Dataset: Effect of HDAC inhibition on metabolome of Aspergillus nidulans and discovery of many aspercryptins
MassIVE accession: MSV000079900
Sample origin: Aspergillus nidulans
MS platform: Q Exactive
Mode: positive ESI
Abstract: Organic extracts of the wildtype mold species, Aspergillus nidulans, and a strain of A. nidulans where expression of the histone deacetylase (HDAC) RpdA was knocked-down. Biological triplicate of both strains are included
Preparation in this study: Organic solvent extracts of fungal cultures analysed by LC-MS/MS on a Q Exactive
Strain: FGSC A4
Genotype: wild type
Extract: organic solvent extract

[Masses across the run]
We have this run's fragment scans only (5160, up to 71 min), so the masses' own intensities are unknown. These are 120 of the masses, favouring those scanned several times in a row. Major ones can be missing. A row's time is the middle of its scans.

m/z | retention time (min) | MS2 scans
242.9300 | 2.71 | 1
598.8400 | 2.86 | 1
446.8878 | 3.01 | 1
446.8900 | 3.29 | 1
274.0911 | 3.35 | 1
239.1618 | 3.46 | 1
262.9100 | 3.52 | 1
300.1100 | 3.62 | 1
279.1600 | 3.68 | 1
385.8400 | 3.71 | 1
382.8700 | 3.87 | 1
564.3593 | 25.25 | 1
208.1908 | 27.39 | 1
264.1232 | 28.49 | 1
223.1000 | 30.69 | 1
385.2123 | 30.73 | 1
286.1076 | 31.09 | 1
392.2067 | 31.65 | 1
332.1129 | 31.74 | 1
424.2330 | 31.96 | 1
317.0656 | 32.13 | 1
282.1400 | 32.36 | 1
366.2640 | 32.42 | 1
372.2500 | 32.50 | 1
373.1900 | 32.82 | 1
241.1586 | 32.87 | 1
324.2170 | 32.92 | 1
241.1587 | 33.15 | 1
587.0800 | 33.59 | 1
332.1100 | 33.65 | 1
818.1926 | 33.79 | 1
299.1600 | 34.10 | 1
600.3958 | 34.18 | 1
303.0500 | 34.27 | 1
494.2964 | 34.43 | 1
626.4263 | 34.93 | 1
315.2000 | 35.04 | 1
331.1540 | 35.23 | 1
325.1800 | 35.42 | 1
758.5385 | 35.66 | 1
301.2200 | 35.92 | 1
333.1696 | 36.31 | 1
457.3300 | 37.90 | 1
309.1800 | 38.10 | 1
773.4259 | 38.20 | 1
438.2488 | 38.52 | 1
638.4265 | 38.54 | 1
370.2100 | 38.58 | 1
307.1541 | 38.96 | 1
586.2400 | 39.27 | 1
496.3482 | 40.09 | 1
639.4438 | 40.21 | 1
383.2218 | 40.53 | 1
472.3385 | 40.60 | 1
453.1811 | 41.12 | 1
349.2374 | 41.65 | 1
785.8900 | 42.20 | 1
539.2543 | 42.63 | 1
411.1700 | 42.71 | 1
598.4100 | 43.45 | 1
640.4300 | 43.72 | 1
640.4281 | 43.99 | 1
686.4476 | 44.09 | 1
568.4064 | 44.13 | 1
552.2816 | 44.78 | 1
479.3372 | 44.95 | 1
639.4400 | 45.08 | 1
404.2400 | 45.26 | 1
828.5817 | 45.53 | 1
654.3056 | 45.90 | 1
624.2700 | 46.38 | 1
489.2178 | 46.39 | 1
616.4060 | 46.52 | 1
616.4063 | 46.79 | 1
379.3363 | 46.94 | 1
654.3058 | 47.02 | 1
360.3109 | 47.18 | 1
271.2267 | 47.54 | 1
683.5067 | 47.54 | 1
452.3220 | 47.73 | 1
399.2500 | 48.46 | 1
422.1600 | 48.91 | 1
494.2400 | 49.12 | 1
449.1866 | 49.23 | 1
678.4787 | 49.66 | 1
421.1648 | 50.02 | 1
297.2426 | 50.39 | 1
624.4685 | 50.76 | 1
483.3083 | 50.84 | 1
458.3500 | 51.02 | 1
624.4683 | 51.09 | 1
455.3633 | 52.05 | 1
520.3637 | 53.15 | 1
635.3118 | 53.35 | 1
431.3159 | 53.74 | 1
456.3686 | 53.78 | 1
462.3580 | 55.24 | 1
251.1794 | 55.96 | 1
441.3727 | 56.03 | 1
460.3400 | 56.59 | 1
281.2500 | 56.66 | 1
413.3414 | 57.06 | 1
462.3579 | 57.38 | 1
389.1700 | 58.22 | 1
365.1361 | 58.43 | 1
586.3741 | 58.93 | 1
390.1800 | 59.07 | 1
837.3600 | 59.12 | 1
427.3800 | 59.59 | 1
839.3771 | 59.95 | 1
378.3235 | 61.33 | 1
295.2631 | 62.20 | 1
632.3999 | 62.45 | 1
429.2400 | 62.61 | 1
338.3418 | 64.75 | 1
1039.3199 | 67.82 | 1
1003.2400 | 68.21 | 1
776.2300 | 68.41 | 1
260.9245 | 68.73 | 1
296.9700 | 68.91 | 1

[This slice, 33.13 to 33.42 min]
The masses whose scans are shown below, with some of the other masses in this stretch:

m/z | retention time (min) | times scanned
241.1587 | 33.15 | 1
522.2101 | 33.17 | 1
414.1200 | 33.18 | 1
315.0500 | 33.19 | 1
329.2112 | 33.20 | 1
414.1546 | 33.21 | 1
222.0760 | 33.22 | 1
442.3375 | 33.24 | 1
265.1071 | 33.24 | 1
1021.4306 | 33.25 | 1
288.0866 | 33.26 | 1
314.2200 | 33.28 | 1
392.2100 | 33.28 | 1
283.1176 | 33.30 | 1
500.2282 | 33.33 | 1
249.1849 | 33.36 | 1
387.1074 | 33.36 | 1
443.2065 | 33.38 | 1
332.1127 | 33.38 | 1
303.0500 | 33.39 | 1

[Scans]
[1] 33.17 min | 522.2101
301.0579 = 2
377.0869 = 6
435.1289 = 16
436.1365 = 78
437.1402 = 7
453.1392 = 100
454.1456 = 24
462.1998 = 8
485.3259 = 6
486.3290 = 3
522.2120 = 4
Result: Ion formula probably C27H33NNaO8+.
Peak assignments: 435.1289 C22H22NNaO7+•; 436.1365 C22H23NNaO7+ (loss of C5H10O); 453.1392 C22H24NNaO8+•; 522.2120 C27H33NNaO8+ precursor

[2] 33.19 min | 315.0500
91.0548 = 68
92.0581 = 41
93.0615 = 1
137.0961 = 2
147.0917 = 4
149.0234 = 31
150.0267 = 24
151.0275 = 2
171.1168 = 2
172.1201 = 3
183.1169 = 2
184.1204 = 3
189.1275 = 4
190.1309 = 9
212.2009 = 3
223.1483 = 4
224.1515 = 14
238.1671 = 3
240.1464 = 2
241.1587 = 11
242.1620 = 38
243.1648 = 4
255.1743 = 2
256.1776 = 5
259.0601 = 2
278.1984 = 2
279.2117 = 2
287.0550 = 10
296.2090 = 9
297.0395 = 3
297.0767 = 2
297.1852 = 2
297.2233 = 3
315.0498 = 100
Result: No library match. Formula: undetermined. Losses from the precursor: CO to 287.0550. Fragments with one fitting formula: 91.0548 C7H7+. Often a marker: 91.0548 (benzyl or tropylium); isomers are possible.

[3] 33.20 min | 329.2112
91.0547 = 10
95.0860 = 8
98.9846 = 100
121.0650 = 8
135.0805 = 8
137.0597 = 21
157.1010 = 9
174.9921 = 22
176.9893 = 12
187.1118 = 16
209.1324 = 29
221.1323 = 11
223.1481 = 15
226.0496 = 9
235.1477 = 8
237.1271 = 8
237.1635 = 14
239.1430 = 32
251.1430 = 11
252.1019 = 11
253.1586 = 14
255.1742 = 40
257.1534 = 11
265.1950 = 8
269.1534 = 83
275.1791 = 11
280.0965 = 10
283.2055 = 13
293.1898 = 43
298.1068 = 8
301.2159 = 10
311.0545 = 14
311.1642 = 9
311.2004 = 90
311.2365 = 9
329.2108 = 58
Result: The ion is C21H29O3+.
Peak assignments: 91.0547 C7H7+; 95.0860 C7H11+; 121.0650 C8H9O+; 135.0805 C9H11O+; 137.0597 C8H9O2+; 157.1010 C12H13+; 187.1118 C13H15O+; 209.1324 C16H17+; 223.1481 C17H19+; 237.1635 C18H21+ (loss of C3H8O3); 239.1430 C17H19O+ (loss of C4H10O2); 251.1430 C18H19O+; 253.1586 C18H21O+ (loss of C3H8O2); 255.1742 C18H23O+ (loss of C3H6O2); 257.1534 C17H21O2+ (loss of C4H8O); 265.1950 C20H25+ (loss of CH2O2 + H2O); 269.1534 C18H21O2+ (loss of C3H8O); 275.1791 C21H23+ (loss of 3 H2O); 283.2055 C20H27O+ (loss of CH2O2); 293.1898 C21H25O+ (loss of 2 H2O); 301.2159 C20H29O2+ (loss of CO); 311.2004 C21H27O2+ (loss of H2O); 329.2108 C21H29O3+ precursor

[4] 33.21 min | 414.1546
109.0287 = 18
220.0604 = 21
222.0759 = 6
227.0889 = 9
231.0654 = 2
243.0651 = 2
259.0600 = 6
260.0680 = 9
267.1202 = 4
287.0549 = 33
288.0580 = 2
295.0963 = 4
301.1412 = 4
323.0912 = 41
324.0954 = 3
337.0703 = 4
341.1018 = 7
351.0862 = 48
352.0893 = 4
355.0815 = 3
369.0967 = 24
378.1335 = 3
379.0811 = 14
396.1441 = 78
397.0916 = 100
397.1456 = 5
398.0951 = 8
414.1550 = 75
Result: Likely formula C22H23NO7 ([M+H]+, ion C22H24NO7+).
Peak assignments: 109.0287 C6H5O2+; 220.0604 C11H10NO4+; 222.0759 C11H12NO4+; 259.0600 C14H11O5+; 287.0549 C15H11O6+; 323.0912 C19H15O5+ (loss of C3H9NO2); 337.0703 C19H13O6+; 341.1018 C19H17O6+ (loss of C3H7NO); 351.0862 C20H15O6+; 369.0967 C20H17O7+ (loss of C2H7N); 396.1441 C22H22NO6+ (loss of H2O); 414.1550 C22H24NO7+ precursor

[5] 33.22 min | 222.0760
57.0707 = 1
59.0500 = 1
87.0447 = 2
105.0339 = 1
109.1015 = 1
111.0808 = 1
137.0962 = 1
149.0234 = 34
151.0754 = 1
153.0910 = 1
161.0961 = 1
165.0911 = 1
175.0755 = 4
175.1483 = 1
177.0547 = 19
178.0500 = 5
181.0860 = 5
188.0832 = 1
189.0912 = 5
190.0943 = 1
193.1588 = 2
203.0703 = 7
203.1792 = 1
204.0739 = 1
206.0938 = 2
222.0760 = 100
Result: Ion formula probably C11H12NO4+.
Peak assignments: 87.0447 C4H7O2+; 149.0234 C8H5O3+ (loss of C3H7NO); 177.0547 C10H9O3+ (loss of CH3NO); 178.0500 C9H8NO3+ (loss of C2H4O); 222.0760 C11H12NO4+ precursor

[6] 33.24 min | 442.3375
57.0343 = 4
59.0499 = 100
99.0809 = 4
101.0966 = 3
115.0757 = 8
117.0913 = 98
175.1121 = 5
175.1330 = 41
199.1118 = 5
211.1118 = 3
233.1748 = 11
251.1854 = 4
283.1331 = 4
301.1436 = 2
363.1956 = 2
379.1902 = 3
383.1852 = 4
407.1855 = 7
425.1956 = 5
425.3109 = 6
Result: [M+NH4]+ of C21H44O8, probably PPG (7), CC(O)COC(C)COC(C)COC(C)COC(C)COC(C)COC(C)CO. Class: Organooxygen compounds.
Peak assignments: 57.0343 C3H5O+; 59.0499 C3H7O+; 115.0757 C6H11O2+; 117.0913 C6H13O2+; 175.1121 C12H15O+; 175.1330 C9H19O3+; 199.1118 C14H15O+; 233.1748 C12H25O4+; 425.3109 C21H45O8+ (loss of NH3)
Candidates for C21H44O8 [M+NH4]+, with the chance of each: PPG (7), CC(O)COC(C)COC(C)COC(C)COC(C)COC(C)COC(C)CO (0.84); CC(O)COCC(C)OCC(C)OCC(C)OCC(C)OCC(C)OCC(C)O (0.03); something else (0.13)

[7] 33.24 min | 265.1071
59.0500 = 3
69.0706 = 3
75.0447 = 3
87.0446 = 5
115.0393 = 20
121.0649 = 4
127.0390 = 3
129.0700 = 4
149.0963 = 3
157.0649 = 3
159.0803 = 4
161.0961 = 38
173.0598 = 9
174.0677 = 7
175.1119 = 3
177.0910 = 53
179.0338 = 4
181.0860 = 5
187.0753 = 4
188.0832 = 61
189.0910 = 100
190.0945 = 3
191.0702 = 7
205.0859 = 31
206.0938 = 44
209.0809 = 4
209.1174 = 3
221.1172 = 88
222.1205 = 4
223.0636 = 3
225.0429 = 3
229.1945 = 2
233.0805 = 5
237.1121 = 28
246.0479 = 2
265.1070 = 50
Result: The ion is C14H17O5+.
Peak assignments: 87.0446 C4H7O2+; 115.0393 C5H7O3+; 159.0803 C11H11O+; 161.0961 C11H13O+; 173.0598 C11H9O2+ (loss of C3H8O3); 177.0910 C11H13O2+ (loss of C3H4O3); 179.0338 C9H7O4+ (loss of C5H10O); 181.0860 C10H13O3+ (loss of C4H4O2); 187.0753 C12H11O2+ (loss of C2H6O3); 188.0832 C12H12O2+•; 189.0910 C12H13O2+ (loss of C2H4O3); 191.0702 C11H11O3+ (loss of C3H6O2); 205.0859 C12H13O3+ (loss of C2H4O2); 206.0938 C12H14O3+•; 221.1172 C13H17O3+ (loss of CO2); 233.0805 C13H13O4+ (loss of CH4O); 237.1121 C13H17O4+ (loss of CO); 265.1070 C14H17O5+ precursor

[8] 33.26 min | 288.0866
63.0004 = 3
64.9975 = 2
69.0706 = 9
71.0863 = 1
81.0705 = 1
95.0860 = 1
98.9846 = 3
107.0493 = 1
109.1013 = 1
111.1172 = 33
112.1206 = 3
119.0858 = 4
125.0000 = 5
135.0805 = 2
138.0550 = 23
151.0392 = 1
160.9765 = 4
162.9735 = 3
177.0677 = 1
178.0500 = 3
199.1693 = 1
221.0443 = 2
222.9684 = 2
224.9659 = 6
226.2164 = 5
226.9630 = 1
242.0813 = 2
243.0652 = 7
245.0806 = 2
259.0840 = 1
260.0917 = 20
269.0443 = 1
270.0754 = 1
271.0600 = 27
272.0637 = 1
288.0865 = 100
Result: Ion formula probably C15H14NO5+.
Peak assignments: 69.0706 C5H9+; 119.0858 C9H11+; 135.0805 C9H11O+; 138.0550 C7H8NO2+; 151.0392 C8H7O3+; 178.0500 C9H8NO3+; 221.0443 C11H9O5+ (loss of C4H5N); 242.0813 C14H12NO3+ (loss of CH2O2); 243.0652 C14H11O4+ (loss of CH3NO); 245.0806 C14H13O4+ (loss of HNCO); 260.0917 C14H14NO4+ (loss of CO); 271.0600 C15H11O5+ (loss of NH3); 288.0865 C15H14NO5+ precursor

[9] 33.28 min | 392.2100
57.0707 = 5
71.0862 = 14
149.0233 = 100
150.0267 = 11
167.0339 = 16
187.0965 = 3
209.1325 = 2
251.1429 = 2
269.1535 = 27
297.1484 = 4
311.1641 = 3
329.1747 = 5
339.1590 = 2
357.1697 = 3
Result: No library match. Tentative formulas, best first: C20H31N3O3P+, score 0.11. Fragments with one fitting formula: 71.0862 C5H11+, 57.0707 C4H9+.

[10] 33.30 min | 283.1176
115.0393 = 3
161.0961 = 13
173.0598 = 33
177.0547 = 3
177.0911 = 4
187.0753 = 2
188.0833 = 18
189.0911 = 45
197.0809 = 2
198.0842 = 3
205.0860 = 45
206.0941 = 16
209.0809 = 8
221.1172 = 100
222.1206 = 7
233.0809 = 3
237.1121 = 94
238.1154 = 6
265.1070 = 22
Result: Likely formula C14H18O6 ([M+H]+, ion C14H19O6+).
Peak assignments: 161.0961 C11H13O+; 173.0598 C11H9O2+; 177.0911 C11H13O2+; 188.0833 C12H12O2+•; 189.0911 C12H13O2+ (loss of C2H6O4); 205.0860 C12H13O3+ (loss of C2H6O3); 206.0941 C12H14O3+•; 209.0809 C11H13O4+ (loss of C3H6O2); 221.1172 C13H17O3+ (loss of CH2O3); 237.1121 C13H17O4+ (loss of CH2O2); 265.1070 C14H17O5+ (loss of H2O)

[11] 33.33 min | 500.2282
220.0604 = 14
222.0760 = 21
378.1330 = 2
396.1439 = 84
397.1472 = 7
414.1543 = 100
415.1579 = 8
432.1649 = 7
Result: Likely formula C27H33NO8 ([M+H]+, ion C27H34NO8+).
Peak assignments: 220.0604 C11H10NO4+; 222.0760 C11H12NO4+; 396.1439 C22H22NO6+; 414.1543 C22H24NO7+ (loss of C5H10O); 432.1649 C22H26NO8+ (loss of C5H8)

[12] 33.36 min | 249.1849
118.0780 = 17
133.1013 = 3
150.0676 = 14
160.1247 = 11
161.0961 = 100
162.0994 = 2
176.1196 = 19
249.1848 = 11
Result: The ion is C16H25O2+.
Peak assignments: 118.0780 C9H10+•; 150.0676 C9H10O2+•; 160.1247 C12H16+•; 161.0961 C11H13O+ (loss of C5H12O); 176.1196 C12H16O+•; 249.1848 C16H25O2+ precursor

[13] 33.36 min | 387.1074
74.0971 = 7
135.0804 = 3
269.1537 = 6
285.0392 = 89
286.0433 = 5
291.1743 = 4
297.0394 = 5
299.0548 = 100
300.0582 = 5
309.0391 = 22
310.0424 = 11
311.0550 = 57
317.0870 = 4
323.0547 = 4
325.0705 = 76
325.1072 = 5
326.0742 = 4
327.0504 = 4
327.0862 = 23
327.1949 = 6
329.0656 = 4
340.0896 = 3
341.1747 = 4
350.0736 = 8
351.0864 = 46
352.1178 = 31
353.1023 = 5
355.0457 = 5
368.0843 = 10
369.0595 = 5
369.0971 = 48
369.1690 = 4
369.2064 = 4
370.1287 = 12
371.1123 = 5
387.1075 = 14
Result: Likely formula C20H18O8 ([M+H]+, ion C20H19O8+). Class: Anthracenes.
Peak assignments: 285.0392 C15H9O6+; 297.0394 C16H9O6+ (loss of C4H10O2); 299.0548 C16H11O6+ (loss of C4H8O2); 309.0391 C17H9O6+; 311.0550 C17H11O6+ (loss of C3H8O2); 323.0547 C18H11O6+; 325.0705 C18H13O6+ (loss of C2H6O2); 325.1072 C19H17O5+ (loss of CH2O3); 327.0504 C17H11O7+ (loss of C3H8O); 327.0862 C18H15O6+ (loss of C2H4O2); 329.0656 C17H13O7+ (loss of C3H6O); 351.0864 C20H15O6+ (loss of 2 H2O); 369.0971 C20H17O7+ (loss of H2O); 387.1075 C20H19O8+ precursor
Candidates for C20H18O8 [M+H]+, with the chance of each: versicolorone, CC(=O)CCC(CO)c1c(O)cc2c(c1O)C(=O)c1c(O)cc(O)cc1C2=O (0.18); CC1(O)CCC(c2c(O)cc3c(c2O)C(=O)c2c(O)cc(O)cc2C3=O)CO1 (0.08); CC(=O)CCCC(O)c1c(O)cc2c(c1O)C(=O)c1c(O)cc(O)cc1C2=O (0.07); something else (0.67)

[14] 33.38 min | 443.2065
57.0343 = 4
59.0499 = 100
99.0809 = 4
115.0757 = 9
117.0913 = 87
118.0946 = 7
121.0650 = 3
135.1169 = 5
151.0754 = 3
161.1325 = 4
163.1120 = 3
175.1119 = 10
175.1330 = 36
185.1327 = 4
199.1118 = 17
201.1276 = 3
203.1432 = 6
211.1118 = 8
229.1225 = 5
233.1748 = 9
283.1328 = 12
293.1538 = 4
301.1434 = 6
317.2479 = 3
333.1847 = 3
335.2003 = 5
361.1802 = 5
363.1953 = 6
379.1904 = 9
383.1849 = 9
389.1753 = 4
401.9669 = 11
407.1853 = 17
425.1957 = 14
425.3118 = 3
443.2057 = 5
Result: The ion is best explained as C25H31O7+.
Peak assignments: 59.0499 C3H7O+; 115.0757 C6H11O2+; 117.0913 C6H13O2+; 135.1169 C10H15+; 175.1119 C12H15O+; 175.1330 C9H19O3+; 185.1327 C14H17+; 199.1118 C14H15O+; 203.1432 C14H19O+; 211.1118 C15H15O+; 229.1225 C15H17O2+; 283.1328 C18H19O3+; 301.1434 C18H21O4+; 335.2003 C23H27O2+; 361.1802 C24H25O3+; 363.1953 C24H27O3+ (loss of CH4O4); 379.1904 C24H27O4+ (loss of CH2O2 + H2O); 383.1849 C23H27O5+ (loss of C2H4O2); 389.1753 C25H25O4+ (loss of 3 H2O); 407.1853 C25H27O5+ (loss of 2 H2O); 425.1957 C25H29O6+ (loss of H2O); 443.2057 C25H31O7+ precursor

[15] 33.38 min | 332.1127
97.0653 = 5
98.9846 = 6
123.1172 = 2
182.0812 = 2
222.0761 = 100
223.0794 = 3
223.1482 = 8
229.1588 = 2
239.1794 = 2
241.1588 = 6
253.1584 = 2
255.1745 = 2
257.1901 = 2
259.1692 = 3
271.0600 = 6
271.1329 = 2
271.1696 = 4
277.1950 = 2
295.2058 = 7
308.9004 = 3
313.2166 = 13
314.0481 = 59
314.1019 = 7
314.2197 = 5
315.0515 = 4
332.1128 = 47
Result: Likely formula C17H17NO6 ([M+H]+, ion C17H18NO6+).
Peak assignments: 97.0653 C6H9O+; 222.0761 C11H12NO4+; 271.0600 C15H11O5+ (loss of C2H7NO); 314.1019 C17H16NO5+ (loss of H2O); 332.1128 C17H18NO6+ precursor

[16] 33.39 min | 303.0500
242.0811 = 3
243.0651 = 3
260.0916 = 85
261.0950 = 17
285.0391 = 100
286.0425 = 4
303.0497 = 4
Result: The ion is C15H11O7+.

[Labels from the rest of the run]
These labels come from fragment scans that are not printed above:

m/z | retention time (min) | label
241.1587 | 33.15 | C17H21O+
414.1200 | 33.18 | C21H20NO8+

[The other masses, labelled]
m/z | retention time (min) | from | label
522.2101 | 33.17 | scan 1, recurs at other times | tentatively C27H33NNaO8+ (perhaps background, or a peak's tail)
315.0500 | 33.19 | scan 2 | unknown
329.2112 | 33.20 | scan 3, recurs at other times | C21H29O3+ (perhaps background, or a peak's tail)
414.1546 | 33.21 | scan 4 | probably C22H23NO7 [M+H]+
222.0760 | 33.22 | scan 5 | tentatively C11H12NO4+
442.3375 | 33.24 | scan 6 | likely PPG (7), C21H44O8 [M+NH4]+, usually a lab contaminant
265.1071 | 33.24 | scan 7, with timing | probably [M+H-H2O]+ of the molecule that gives 283.1176 (C14H18O6)
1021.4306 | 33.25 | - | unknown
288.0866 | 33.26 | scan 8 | tentatively C15H14NO5+
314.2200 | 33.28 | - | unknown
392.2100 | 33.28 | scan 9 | unknown
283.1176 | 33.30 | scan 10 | probably C14H18O6 [M+H]+
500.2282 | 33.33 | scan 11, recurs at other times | probably C27H33NO8 [M+H]+ (perhaps background, or a peak's tail)
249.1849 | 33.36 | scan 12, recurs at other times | C16H25O2+ (perhaps background, or a peak's tail)
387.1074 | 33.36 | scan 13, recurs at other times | probably C20H18O8 [M+H]+ (perhaps background, or a peak's tail)
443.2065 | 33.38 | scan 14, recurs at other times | C25H31O7+ (perhaps background, or a peak's tail)
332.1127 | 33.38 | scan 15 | probably C17H17NO6 [M+H]+
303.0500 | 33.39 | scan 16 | probably C15H11O7+

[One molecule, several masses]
- At 33.30 min, 2 masses probably come from one molecule, C14H18O6: 283.1176 [M+H]+ and 265.1071 [M+H-H2O]+.